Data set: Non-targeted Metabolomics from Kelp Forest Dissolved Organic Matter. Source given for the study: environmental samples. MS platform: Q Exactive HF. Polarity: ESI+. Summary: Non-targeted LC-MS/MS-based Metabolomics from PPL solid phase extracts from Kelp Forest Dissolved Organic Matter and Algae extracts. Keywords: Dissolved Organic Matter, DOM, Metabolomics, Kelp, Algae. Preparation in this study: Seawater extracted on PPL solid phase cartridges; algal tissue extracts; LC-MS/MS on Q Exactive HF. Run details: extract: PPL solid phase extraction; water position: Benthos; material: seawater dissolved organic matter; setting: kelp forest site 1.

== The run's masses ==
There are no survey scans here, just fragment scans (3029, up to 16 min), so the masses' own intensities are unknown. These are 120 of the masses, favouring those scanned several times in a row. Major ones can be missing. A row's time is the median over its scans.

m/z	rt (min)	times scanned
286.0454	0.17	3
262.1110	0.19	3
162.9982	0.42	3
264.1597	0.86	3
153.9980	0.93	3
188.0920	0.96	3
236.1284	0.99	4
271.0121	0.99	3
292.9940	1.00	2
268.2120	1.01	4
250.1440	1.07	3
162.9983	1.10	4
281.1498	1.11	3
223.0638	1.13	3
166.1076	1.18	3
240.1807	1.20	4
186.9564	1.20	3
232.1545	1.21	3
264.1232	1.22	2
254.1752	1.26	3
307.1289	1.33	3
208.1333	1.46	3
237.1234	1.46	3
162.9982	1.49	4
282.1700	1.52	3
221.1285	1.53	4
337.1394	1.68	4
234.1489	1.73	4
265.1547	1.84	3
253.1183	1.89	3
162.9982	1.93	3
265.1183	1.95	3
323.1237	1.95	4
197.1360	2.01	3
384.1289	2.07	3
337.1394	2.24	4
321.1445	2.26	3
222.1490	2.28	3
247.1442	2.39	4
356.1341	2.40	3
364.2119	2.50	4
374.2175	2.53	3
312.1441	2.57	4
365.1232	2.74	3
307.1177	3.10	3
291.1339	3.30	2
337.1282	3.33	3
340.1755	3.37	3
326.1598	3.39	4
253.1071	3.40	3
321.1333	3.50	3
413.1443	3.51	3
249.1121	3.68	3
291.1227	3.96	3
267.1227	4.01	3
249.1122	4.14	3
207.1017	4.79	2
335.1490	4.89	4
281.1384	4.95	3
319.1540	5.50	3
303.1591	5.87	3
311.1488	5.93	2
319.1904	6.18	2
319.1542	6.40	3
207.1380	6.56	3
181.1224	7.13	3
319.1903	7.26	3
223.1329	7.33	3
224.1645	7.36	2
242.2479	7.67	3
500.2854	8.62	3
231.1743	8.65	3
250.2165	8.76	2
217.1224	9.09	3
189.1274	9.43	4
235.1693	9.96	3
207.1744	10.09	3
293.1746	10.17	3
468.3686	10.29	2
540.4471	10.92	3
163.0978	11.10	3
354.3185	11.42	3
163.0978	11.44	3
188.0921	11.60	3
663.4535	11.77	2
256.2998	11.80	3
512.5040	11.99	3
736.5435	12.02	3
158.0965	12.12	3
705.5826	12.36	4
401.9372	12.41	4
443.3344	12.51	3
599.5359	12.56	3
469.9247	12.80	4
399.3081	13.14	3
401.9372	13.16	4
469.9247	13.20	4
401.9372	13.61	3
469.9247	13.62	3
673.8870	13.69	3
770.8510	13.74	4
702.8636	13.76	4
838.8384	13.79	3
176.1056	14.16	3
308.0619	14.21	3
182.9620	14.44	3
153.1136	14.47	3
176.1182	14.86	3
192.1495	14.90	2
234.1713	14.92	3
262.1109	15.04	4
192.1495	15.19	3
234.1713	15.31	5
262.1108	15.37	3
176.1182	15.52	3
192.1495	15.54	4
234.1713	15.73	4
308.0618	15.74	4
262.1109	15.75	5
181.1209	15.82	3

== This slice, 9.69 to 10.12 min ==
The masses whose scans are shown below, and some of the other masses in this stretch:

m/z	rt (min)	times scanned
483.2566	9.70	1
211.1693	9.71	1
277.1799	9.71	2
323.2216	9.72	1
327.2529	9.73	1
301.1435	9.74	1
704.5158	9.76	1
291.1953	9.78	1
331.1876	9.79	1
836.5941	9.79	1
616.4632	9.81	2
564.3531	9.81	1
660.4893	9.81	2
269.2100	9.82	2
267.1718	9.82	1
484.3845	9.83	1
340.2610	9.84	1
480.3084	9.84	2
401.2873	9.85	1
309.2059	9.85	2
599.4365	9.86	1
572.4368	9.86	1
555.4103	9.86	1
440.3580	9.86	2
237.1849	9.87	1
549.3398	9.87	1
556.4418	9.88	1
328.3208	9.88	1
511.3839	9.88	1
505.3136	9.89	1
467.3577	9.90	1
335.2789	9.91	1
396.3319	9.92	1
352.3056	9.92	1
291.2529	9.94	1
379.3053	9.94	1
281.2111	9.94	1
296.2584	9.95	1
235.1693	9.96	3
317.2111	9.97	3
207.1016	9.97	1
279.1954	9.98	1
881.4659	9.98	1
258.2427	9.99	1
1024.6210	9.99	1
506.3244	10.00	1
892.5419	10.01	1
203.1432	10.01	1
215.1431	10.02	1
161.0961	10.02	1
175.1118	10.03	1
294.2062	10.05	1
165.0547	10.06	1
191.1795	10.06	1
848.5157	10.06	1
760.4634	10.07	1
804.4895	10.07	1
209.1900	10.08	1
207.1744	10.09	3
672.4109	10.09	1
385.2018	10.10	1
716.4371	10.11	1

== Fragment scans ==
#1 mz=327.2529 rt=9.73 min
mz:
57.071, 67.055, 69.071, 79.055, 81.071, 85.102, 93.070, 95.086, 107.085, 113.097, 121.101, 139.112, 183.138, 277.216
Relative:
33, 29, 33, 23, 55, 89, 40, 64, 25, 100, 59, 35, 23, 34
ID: Likely formula C19H34O4 ([M+H]+, ion C19H35O4+). Estimated probability 0.90. Likely class: Fatty Acyls.
Annotated peaks:
- 57.071: C4H9+
- 67.055: C5H7+
- 69.071: C5H9+
- 79.055: C6H7+
- 81.071: C6H9+
- 85.102: C6H13+
- 93.070: C7H9+
- 95.086: C7H11+
- 107.085: C8H11+
- 113.097: C7H13O+
- 121.101: C9H13+
- 139.112: C9H15O+
- 183.138: C11H19O2+
- 277.216: C18H29O2+

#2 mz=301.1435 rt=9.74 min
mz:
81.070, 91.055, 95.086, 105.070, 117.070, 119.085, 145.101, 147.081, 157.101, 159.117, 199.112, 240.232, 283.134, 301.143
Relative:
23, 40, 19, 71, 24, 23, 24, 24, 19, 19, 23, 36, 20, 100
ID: Ion formula C18H21O4+; adduct and structure open. Estimated probability 0.98.
Annotated peaks:
- 81.070: C6H9+
- 91.055: C7H7+
- 95.086: C7H11+
- 105.070: C8H9+
- 117.070: C9H9+
- 119.085: C9H11+
- 145.101: C11H13+
- 147.081: C10H11O+
- 157.101: C12H13+
- 159.117: C12H15+
- 199.112: C14H15O+
- 283.134: C18H19O3+
- 301.143: C18H21O4+ precursor

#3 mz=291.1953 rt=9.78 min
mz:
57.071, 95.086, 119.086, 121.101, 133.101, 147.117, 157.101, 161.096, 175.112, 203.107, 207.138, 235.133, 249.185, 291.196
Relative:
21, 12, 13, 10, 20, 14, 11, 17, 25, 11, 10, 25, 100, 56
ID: Ion formula C18H27O3+; adduct and structure open. Estimated probability 1.00.
Annotated peaks:
- 57.071: C4H9+
- 95.086: C7H11+
- 119.086: C9H11+
- 121.101: C9H13+
- 133.101: C10H13+
- 147.117: C11H15+
- 157.101: C12H13+
- 161.096: C11H13O+
- 175.112: C12H15O+
- 203.107: C13H15O2+
- 207.138: C13H19O2+
- 235.133: C14H19O3+
- 249.185: C16H25O2+
- 291.196: C18H27O3+ precursor

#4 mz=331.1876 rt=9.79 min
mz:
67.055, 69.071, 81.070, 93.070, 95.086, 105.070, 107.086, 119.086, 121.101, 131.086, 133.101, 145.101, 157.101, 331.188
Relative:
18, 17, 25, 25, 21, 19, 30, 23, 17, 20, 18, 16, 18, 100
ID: Likely formula C18H28O4 ([M+Na]+, ion C18H28NaO4+). This ion alone may not settle the call. Estimated probability 0.76.
Annotated peaks:
- 67.055: C5H7+
- 69.071: C5H9+
- 81.070: C6H9+
- 93.070: C7H9+
- 95.086: C7H11+
- 105.070: C8H9+
- 107.086: C8H11+
- 119.086: C9H11+
- 121.101: C9H13+
- 131.086: C10H11+
- 133.101: C10H13+
- 145.101: C11H13+
- 157.101: C12H13+
- 331.188: C18H28NaO4+ precursor

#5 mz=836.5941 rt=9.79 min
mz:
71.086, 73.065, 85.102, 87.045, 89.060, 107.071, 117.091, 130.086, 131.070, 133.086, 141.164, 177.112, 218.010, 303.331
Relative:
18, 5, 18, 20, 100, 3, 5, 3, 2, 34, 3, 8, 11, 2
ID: Likely formula C40H82O16 ([M+NH4]+, ion C40H86NO16+). Estimated probability 0.90. Likely class: Organooxygen compounds.
Annotated peaks:
- 71.086: C5H11+
- 73.065: C4H9O+
- 85.102: C6H13+
- 87.045: C4H7O2+
- 89.060: C4H9O2+
- 117.091: C6H13O2+
- 133.086: C6H13O3+
- 177.112: C8H17O4+
Possible structures for C40H82O16 [M+NH4]+ (probability):
- 48% CCCCCCCCCCOCCOCCOCCOCCOCCOCCOCCOCCOCCOCCOCCOCCOCCOCCOCCO
- 52% none of these

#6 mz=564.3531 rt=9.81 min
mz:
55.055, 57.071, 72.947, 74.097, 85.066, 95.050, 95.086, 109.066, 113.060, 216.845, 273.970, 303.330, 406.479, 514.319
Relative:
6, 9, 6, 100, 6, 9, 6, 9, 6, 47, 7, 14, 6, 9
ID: Best ion formula, uncertain: C31H50NO8+. Estimated probability 0.64.
Annotated peaks:
- 55.055: C4H7+
- 57.071: C4H9+
- 74.097: C4H12N+
- 85.066: C5H9O+
- 95.050: C6H7O+
- 95.086: C7H11+
- 109.066: C7H9O+
- 113.060: C6H9O2+

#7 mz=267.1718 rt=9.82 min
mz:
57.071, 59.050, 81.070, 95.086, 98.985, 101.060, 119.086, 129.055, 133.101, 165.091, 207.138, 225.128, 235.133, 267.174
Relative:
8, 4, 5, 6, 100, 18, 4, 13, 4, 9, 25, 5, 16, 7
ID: Likely formula C12H27O4P ([M+H]+, ion C12H28O4P+). Estimated probability 0.96. Likely class: Organic phosphoric acids and derivatives.
Annotated peaks:
- 57.071: C4H9+
- 81.070: C6H9+
- 95.086: C7H11+
- 98.985: H4O4P+
- 119.086: C9H11+
- 267.174: C12H28O4P+ precursor

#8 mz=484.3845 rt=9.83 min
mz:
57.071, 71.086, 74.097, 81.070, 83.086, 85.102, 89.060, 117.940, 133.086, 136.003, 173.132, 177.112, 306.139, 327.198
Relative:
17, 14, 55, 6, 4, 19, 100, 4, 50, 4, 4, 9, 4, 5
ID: Ion formula C24H54NO8+; adduct and structure open. Estimated probability 0.92. Likely class: Organooxygen compounds.
Annotated peaks:
- 57.071: C4H9+
- 71.086: C5H11+
- 81.070: C6H9+
- 85.102: C6H13+
- 89.060: C4H9O2+
- 133.086: C6H13O3+
- 177.112: C8H17O4+

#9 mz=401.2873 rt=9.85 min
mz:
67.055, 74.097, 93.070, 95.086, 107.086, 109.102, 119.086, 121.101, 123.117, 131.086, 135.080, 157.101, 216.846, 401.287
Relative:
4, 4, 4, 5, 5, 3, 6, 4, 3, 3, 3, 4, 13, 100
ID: Likely formula C20H42O6 ([M+Na]+, ion C20H42NaO6+). This ion alone may not settle the call. Estimated probability 0.75.
Annotated peaks:
- 67.055: C5H7+
- 93.070: C7H9+
- 95.086: C7H11+
- 107.086: C8H11+
- 109.102: C8H13+
- 119.086: C9H11+
- 121.101: C9H13+
- 123.117: C9H15+
- 131.086: C10H11+
- 135.080: C9H11O+
- 157.101: C12H13+
- 401.287: C20H42NaO6+ precursor

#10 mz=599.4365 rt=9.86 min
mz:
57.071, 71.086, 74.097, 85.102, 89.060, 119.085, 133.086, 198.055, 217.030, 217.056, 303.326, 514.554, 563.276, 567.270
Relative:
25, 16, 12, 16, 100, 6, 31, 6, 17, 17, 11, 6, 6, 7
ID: Likely formula C30H62O11 ([M+H]+, ion C30H63O11+). Estimated probability 0.81.
Annotated peaks:
- 57.071: C4H9+
- 71.086: C5H11+
- 85.102: C6H13+
- 89.060: C4H9O2+
- 119.085: C9H11+
- 133.086: C6H13O3+
- 217.056: C5H13O9+

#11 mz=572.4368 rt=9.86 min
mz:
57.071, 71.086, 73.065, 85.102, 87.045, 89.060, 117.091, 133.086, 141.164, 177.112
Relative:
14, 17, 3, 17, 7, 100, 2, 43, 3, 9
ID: [M+NH4]+ of C28H58O10; a weak lead is CCCCCCCCCCOCCOCCOCCOCCOCCOCCOCCOCCOCCO or something close to it. Estimated probability 0.54. Likely class: Organooxygen compounds.
Annotated peaks:
- 57.071: C4H9+
- 71.086: C5H11+
- 85.102: C6H13+
- 87.045: C4H7O2+
- 89.060: C4H9O2+
- 133.086: C6H13O3+
- 177.112: C8H17O4+

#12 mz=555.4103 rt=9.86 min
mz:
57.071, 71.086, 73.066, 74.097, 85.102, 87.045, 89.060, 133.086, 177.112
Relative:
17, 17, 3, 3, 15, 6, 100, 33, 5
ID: Elutes with scan 11, and the two masses fit one molecule, C28H58O10, as [M+NH4]+ there and [M+H]+ here. [M+H]+ of C28H58O10; a weak lead is CCCCCCCCCCOCCOCCOCCOCCOCCOCCOCCOCCOCCO or something close to it. Estimated probability 0.53. Likely class: Organooxygen compounds.
Annotated peaks:
- 57.071: C4H9+
- 71.086: C5H11+
- 85.102: C6H13+
- 87.045: C4H7O2+
- 89.060: C4H9O2+
- 133.086: C6H13O3+
- 177.112: C8H17O4+

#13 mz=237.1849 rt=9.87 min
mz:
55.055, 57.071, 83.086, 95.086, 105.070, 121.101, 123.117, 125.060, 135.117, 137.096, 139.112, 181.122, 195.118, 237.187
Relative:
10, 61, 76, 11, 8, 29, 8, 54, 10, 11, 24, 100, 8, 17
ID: Likely formula C15H24O2 ([M+H]+, ion C15H25O2+). Estimated probability 0.95. Likely class: Prenol lipids.
Annotated peaks:
- 55.055: C4H7+
- 57.071: C4H9+
- 83.086: C6H11+
- 95.086: C7H11+
- 105.070: C8H9+
- 121.101: C9H13+
- 123.117: C9H15+
- 125.060: C7H9O2+
- 135.117: C10H15+
- 137.096: C9H13O+
- 139.112: C9H15O+
- 181.122: C11H17O2+
- 237.187: C15H25O2+ precursor

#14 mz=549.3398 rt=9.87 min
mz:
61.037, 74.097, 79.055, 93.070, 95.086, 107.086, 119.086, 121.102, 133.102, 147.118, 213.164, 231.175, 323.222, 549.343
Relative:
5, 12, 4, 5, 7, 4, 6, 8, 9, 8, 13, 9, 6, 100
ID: Best ion formula, uncertain: C26H54KO9+. This ion alone may not settle the call. Estimated probability 0.59.
Annotated peaks:
- 79.055: C6H7+
- 93.070: C7H9+
- 95.086: C7H11+
- 107.086: C8H11+
- 119.086: C9H11+
- 121.102: C9H13+
- 133.102: C10H13+
- 147.118: C11H15+
- 213.164: C16H21+
- 231.175: C16H23O+
- 549.343: C26H54KO9+ precursor

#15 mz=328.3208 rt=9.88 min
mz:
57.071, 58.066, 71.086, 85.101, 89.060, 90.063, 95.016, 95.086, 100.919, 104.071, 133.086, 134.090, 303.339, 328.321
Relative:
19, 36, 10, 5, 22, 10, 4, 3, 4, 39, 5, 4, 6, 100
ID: Likely carboxymethyl-hexadecyl-dimethylazanium, CCCCCCCCCCCCCCCC[N+](C)(C)CC(=O)[O-] or a close isomer (C20H41NO2, [M+H]+). Estimated probability 0.78. Likely class: Carboxylic acids and derivatives.
Annotated peaks:
- 57.071: C4H9+
- 58.066: C3H8N+
- 71.086: C5H11+
- 85.101: C6H13+
- 95.086: C7H11+
- 104.071: C4H10NO2+
- 328.321: C20H42NO2+ precursor

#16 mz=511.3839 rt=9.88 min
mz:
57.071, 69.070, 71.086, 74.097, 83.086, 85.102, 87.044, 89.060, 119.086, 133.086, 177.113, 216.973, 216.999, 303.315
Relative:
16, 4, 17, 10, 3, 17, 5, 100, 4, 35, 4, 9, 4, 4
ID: [M+H]+ of C26H54O9; a weak lead is CCCCCCCCCCOCCOCCOCCOCCOCCOCCOCCOCCO or something close to it. Estimated probability 0.60. Likely class: Organooxygen compounds.
Annotated peaks:
- 57.071: C4H9+
- 71.086: C5H11+
- 85.102: C6H13+
- 87.044: C4H7O2+
- 89.060: C4H9O2+
- 133.086: C6H13O3+

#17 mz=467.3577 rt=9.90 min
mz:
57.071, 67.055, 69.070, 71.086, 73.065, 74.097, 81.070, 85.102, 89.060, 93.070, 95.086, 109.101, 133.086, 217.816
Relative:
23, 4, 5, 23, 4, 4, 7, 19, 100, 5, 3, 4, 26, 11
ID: [M+H]+ of C24H50O8; a weak lead is CCCCCCCCCCOCCOCCOCCOCCOCCOCCOCCO or something close to it. Estimated probability 0.54. Likely class: Organooxygen compounds.
Annotated peaks:
- 57.071: C4H9+
- 67.055: C5H7+
- 69.070: C5H9+
- 71.086: C5H11+
- 81.070: C6H9+
- 85.102: C6H13+
- 89.060: C4H9O2+
- 93.070: C7H9+
- 133.086: C6H13O3+

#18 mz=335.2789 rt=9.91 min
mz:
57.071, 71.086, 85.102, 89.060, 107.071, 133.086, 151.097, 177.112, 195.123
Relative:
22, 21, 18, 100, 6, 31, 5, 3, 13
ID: [M+H]+ of C18H38O5; a weak lead is 2-[2-[2-(2-decoxyethoxy)ethoxy]ethoxy]ethanol, CCCCCCCCCCOCCOCCOCCOCCO or something close to it. Estimated probability 0.70. Likely class: Organooxygen compounds.
Annotated peaks:
- 57.071: C4H9+
- 71.086: C5H11+
- 85.102: C6H13+
- 107.071: C4H11O3+
- 151.097: C6H15O4+
- 195.123: C8H19O5+

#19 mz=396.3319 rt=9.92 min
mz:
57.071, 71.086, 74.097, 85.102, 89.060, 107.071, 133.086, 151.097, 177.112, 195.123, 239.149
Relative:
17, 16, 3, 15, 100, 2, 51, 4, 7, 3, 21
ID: Elutes with scan 9, and the two masses fit one molecule, C20H42O6, as [M+Na]+ there and [M+NH4]+ here. [M+NH4]+ of C20H42O6; a weak lead is 2-[2-[2-[2-(2-decoxyethoxy)ethoxy]ethoxy]ethoxy]ethanol, CCCCCCCCCCOCCOCCOCCOCCOCCO or something close to it. Estimated probability 0.52. Likely class: Organooxygen compounds.
Annotated peaks:
- 57.071: C4H9+
- 71.086: C5H11+
- 85.102: C6H13+
- 89.060: C4H9O2+
- 133.086: C6H13O3+
- 177.112: C8H17O4+
- 239.149: C10H23O6+

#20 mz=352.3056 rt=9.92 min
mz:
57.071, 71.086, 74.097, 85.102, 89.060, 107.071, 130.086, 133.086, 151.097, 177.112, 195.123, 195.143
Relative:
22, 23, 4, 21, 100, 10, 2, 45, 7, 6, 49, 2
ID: Elutes with scan 18, and the two masses fit one molecule, C18H38O5, as [M+H]+ there and [M+NH4]+ here. [M+NH4]+ of C18H38O5; a weak lead is 2-[2-[2-(2-decoxyethoxy)ethoxy]ethoxy]ethanol, CCCCCCCCCCOCCOCCOCCOCCO or something close to it. Estimated probability 0.58. Likely class: Organooxygen compounds.
Annotated peaks:
- 57.071: C4H9+
- 71.086: C5H11+
- 85.102: C6H13+
- 107.071: C4H11O3+
- 151.097: C6H15O4+
- 195.123: C8H19O5+

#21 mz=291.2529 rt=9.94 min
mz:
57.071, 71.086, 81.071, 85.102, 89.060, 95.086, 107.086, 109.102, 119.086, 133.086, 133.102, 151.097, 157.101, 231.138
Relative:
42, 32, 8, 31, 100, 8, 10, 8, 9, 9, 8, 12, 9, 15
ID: [M+H]+ of C16H34O4; a weak lead is 2-[2-(2-decoxyethoxy)ethoxy]ethanol, CCCCCCCCCCOCCOCCOCCO or something close to it. Estimated probability 0.51. Likely class: Organooxygen compounds.
Annotated peaks:
- 57.071: C4H9+
- 71.086: C5H11+
- 81.071: C6H9+
- 85.102: C6H13+
- 95.086: C7H11+
- 107.086: C8H11+
- 109.102: C8H13+
- 119.086: C9H11+
- 133.102: C10H13+
- 151.097: C6H15O4+
Possible structures for C16H34O4 [M+H]+ (probability):
- 43% 2-[2-(2-decoxyethoxy)ethoxy]ethanol, CCCCCCCCCCOCCOCCOCCO
- 57% none of these

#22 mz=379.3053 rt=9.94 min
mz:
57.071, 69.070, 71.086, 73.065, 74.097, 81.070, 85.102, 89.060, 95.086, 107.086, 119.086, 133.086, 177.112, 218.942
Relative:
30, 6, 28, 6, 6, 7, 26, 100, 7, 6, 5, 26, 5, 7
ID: Comes out with scan 19, and the two masses fit one molecule, C20H42O6, as [M+NH4]+ there and [M+H]+ here. [M+H]+ of C20H42O6; a weak lead is 2-[2-[2-[2-(2-decoxyethoxy)ethoxy]ethoxy]ethoxy]ethanol, CCCCCCCCCCOCCOCCOCCOCCOCCO or something close to it. Estimated probability 0.59. Likely class: Organooxygen compounds.
Annotated peaks:
- 57.071: C4H9+
- 69.070: C5H9+
- 71.086: C5H11+
- 73.065: C4H9O+
- 81.070: C6H9+
- 85.102: C6H13+
- 89.060: C4H9O2+
- 95.086: C7H11+
- 107.086: C8H11+
- 119.086: C9H11+
- 133.086: C6H13O3+
- 177.112: C8H17O4+

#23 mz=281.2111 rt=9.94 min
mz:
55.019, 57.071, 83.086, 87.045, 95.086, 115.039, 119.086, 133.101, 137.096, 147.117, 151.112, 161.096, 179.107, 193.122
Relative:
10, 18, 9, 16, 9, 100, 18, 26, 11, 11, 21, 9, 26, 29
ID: Ion formula C17H29O3+; adduct and structure open. Estimated probability 0.96.
Annotated peaks:
- 55.019: C3H3O+
- 57.071: C4H9+
- 83.086: C6H11+
- 87.045: C4H7O2+
- 95.086: C7H11+
- 115.039: C5H7O3+
- 119.086: C9H11+
- 133.101: C10H13+
- 137.096: C9H13O+
- 147.117: C11H15+
- 151.112: C10H15O+
- 179.107: C11H15O2+
- 193.122: C12H17O2+

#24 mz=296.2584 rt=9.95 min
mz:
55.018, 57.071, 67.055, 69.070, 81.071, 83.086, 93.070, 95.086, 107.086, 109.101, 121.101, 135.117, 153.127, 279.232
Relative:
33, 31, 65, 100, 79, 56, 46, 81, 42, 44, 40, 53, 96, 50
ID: Ion formula C18H34NO2+; adduct and structure open. Estimated probability 1.00.
Annotated peaks:
- 55.018: C3H3O+
- 57.071: C4H9+
- 67.055: C5H7+
- 69.070: C5H9+
- 81.071: C6H9+
- 83.086: C6H11+
- 93.070: C7H9+
- 95.086: C7H11+
- 107.086: C8H11+
- 109.101: C8H13+
- 121.101: C9H13+
- 135.117: C10H15+
- 153.127: C10H17O+
- 279.232: C18H31O2+

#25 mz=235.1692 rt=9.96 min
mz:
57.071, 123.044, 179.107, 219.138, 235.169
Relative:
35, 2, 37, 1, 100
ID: [M+H]+ of C15H22O2, probably 3,5-Ditert-butyl-4-hydroxybenzaldehyde, CC(C)(C)c1cc(C=O)cc(C(C)(C)C)c1O. Estimated probability 0.88.
Annotated peaks:
- 57.071: C4H9+
- 123.044: C7H7O2+
- 179.107: C11H15O2+
- 235.169: C15H23O2+ precursor
Possible structures for C15H22O2 [M+H]+ (probability):
- 88% 3,5-Ditert-butyl-4-hydroxybenzaldehyde, CC(C)(C)c1cc(C=O)cc(C(C)(C)C)c1O
- 6% 3,5-Di-tert-butylsalicylaldehyde, CC(C)(C)c1cc(C=O)c(O)c(C(C)(C)C)c1
- 6% none of these

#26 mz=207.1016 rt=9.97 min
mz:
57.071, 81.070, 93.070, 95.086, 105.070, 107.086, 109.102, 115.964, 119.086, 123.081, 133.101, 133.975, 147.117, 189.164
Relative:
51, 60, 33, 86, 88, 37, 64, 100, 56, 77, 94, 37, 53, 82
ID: Ion formula C12H15O3+; adduct and structure open. Estimated probability 1.00.
Annotated peaks:
- 57.071: C4H9+
- 81.070: C6H9+
- 93.070: C7H9+
- 95.086: C7H11+
- 105.070: C8H9+
- 107.086: C8H11+
- 109.102: C8H13+
- 119.086: C9H11+
- 123.081: C8H11O+
- 133.101: C10H13+

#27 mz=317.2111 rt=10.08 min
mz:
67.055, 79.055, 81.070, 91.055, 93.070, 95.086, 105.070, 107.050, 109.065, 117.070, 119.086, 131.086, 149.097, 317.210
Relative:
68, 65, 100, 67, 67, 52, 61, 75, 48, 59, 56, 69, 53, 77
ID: Ion formula C20H29O3+; adduct and structure open. Estimated probability 0.99.
Annotated peaks:
- 67.055: C5H7+
- 79.055: C6H7+
- 81.070: C6H9+
- 91.055: C7H7+
- 93.070: C7H9+
- 95.086: C7H11+
- 105.070: C8H9+
- 107.050: C7H7O+
- 109.065: C7H9O+
- 117.070: C9H9+
- 119.086: C9H11+
- 131.086: C10H11+
- 149.097: C10H13O+
- 317.210: C20H29O3+ precursor

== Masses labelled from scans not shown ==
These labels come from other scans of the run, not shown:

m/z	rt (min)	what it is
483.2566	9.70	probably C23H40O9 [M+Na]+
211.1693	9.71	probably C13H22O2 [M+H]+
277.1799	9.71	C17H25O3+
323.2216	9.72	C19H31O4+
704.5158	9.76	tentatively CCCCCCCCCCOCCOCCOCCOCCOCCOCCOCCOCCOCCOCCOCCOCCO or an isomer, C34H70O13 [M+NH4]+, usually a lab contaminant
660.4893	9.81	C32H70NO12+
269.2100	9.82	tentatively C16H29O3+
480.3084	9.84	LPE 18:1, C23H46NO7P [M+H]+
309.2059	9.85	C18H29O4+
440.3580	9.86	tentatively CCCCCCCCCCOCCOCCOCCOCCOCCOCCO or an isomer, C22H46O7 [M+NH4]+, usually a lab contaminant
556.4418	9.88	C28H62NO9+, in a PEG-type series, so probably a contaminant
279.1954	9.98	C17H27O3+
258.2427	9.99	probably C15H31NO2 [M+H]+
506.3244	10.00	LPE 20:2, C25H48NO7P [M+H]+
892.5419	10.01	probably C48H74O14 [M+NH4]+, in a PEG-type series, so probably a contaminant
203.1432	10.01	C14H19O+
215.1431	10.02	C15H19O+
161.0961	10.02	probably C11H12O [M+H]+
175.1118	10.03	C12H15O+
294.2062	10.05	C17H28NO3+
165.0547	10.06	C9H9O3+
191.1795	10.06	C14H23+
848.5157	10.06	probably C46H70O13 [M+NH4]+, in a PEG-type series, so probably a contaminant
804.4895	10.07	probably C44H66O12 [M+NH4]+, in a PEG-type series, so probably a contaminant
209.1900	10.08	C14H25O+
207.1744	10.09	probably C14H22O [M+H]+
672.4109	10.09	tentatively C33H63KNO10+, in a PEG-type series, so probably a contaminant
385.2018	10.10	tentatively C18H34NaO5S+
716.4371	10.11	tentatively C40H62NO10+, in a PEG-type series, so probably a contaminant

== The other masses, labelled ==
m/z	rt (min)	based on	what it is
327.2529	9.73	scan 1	probably C19H34O4 [M+H]+
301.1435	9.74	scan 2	C18H21O4+
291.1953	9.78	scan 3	C18H27O3+
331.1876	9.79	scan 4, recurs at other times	probably C18H28O4 [M+Na]+ (perhaps background, or a peak's tail)
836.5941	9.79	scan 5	probably C40H82O16 [M+NH4]+
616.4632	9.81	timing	probably [M+NH4]+ of the molecule that gives 599.4365 (C30H62O11), in a PEG-type series, so probably a contaminant
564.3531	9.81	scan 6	tentatively C31H50NO8+
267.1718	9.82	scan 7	probably C12H27O4P [M+H]+
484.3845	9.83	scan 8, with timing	probably [M+NH4]+ of the molecule that gives 467.3577 (tentatively CCCCCCCCCCOCCOCCOCCOCCOCCOCCOCCO or an isomer), usually a lab contaminant
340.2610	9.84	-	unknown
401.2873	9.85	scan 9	probably C20H42O6 [M+Na]+
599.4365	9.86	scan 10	probably C30H62O11 [M+H]+, in a PEG-type series, so probably a contaminant
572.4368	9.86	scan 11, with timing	probably [M+NH4]+ of the molecule that gives 555.4103 (tentatively CCCCCCCCCCOCCOCCOCCOCCOCCOCCOCCOCCOCCO or an isomer), usually a lab contaminant
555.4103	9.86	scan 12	tentatively CCCCCCCCCCOCCOCCOCCOCCOCCOCCOCCOCCOCCO or an isomer, C28H58O10 [M+H]+, usually a lab contaminant
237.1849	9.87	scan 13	probably C15H24O2 [M+H]+
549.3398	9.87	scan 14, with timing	probably [M+K]+ of the molecule that gives 511.3839 (tentatively CCCCCCCCCCOCCOCCOCCOCCOCCOCCOCCOCCO or an isomer), usually a lab contaminant
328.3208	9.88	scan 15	likely carboxymethyl-hexadecyl-dimethylazanium or an isomer, C20H41NO2 [M+H]+, usually a lab contaminant
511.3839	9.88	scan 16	tentatively CCCCCCCCCCOCCOCCOCCOCCOCCOCCOCCOCCO or an isomer, C26H54O9 [M+H]+, usually a lab contaminant
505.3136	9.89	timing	probably [M+K]+ of the molecule that gives 467.3577 (tentatively CCCCCCCCCCOCCOCCOCCOCCOCCOCCOCCO or an isomer), usually a lab contaminant
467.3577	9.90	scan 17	tentatively CCCCCCCCCCOCCOCCOCCOCCOCCOCCOCCO or an isomer, C24H50O8 [M+H]+, usually a lab contaminant
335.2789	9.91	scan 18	tentatively 2-[2-[2-(2-decoxyethoxy)ethoxy]ethoxy]ethanol or an isomer, C18H38O5 [M+H]+, usually a lab contaminant
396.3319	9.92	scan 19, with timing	probably [M+NH4]+ of the molecule that gives 379.3053 (C20H42O6), usually a lab contaminant
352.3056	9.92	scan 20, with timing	probably [M+NH4]+ of the molecule that gives 335.2789 (C18H38O5), usually a lab contaminant
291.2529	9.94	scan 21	tentatively 2-[2-(2-decoxyethoxy)ethoxy]ethanol or an isomer, C16H34O4 [M+H]+, usually a lab contaminant
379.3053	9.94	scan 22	tentatively 2-[2-[2-[2-(2-decoxyethoxy)ethoxy]ethoxy]ethoxy]ethanol or an isomer, C20H42O6 [M+H]+, usually a lab contaminant
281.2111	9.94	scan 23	C17H29O3+
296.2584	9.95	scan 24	C18H34NO2+
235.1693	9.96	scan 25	likely 3,5-Ditert-butyl-4-hydroxybenzaldehyde, C15H22O2 [M+H]+, usually a lab contaminant
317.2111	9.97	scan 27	C20H29O3+
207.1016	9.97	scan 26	C12H15O3+
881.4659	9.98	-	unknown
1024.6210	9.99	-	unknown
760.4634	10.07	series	probably a PEG-type polymer or detergent, one of a series 44.026 Da apart in neutral mass

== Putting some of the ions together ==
- At 9.86 min, 2 masses probably come from one molecule, C30H62O11, in a PEG-type series, so probably a contaminant: 599.4365 [M+H]+ and 616.4632 [M+NH4]+.
- At 9.86 min, 2 masses probably come from one molecule, tentatively CCCCCCCCCCOCCOCCOCCOCCOCCOCCOCCOCCOCCO or an isomer (C28H58O10), usually a lab contaminant: 555.4103 [M+H]+ and 572.4368 [M+NH4]+.
- At 9.88 min, 2 masses probably come from one molecule, tentatively CCCCCCCCCCOCCOCCOCCOCCOCCOCCOCCOCCO or an isomer (C26H54O9), usually a lab contaminant: 511.3839 [M+H]+ and 549.3398 [M+K]+.
- At 9.90 min, 3 masses probably come from one molecule, tentatively CCCCCCCCCCOCCOCCOCCOCCOCCOCCOCCO or an isomer (C24H50O8), usually a lab contaminant: 467.3577 [M+H]+, 484.3845 [M+NH4]+ and 505.3136 [M+K]+.
- At 9.91 min, 2 masses probably come from one molecule, tentatively 2-[2-[2-(2-decoxyethoxy)ethoxy]ethoxy]ethanol or an isomer (C18H38O5), usually a lab contaminant: 335.2789 [M+H]+ and 352.3056 [M+NH4]+.
- At 9.94 min, 2 masses probably come from one molecule, tentatively 2-[2-[2-[2-(2-decoxyethoxy)ethoxy]ethoxy]ethoxy]ethanol or an isomer (C20H42O6), usually a lab contaminant: 379.3053 [M+H]+ and 396.3319 [M+NH4]+.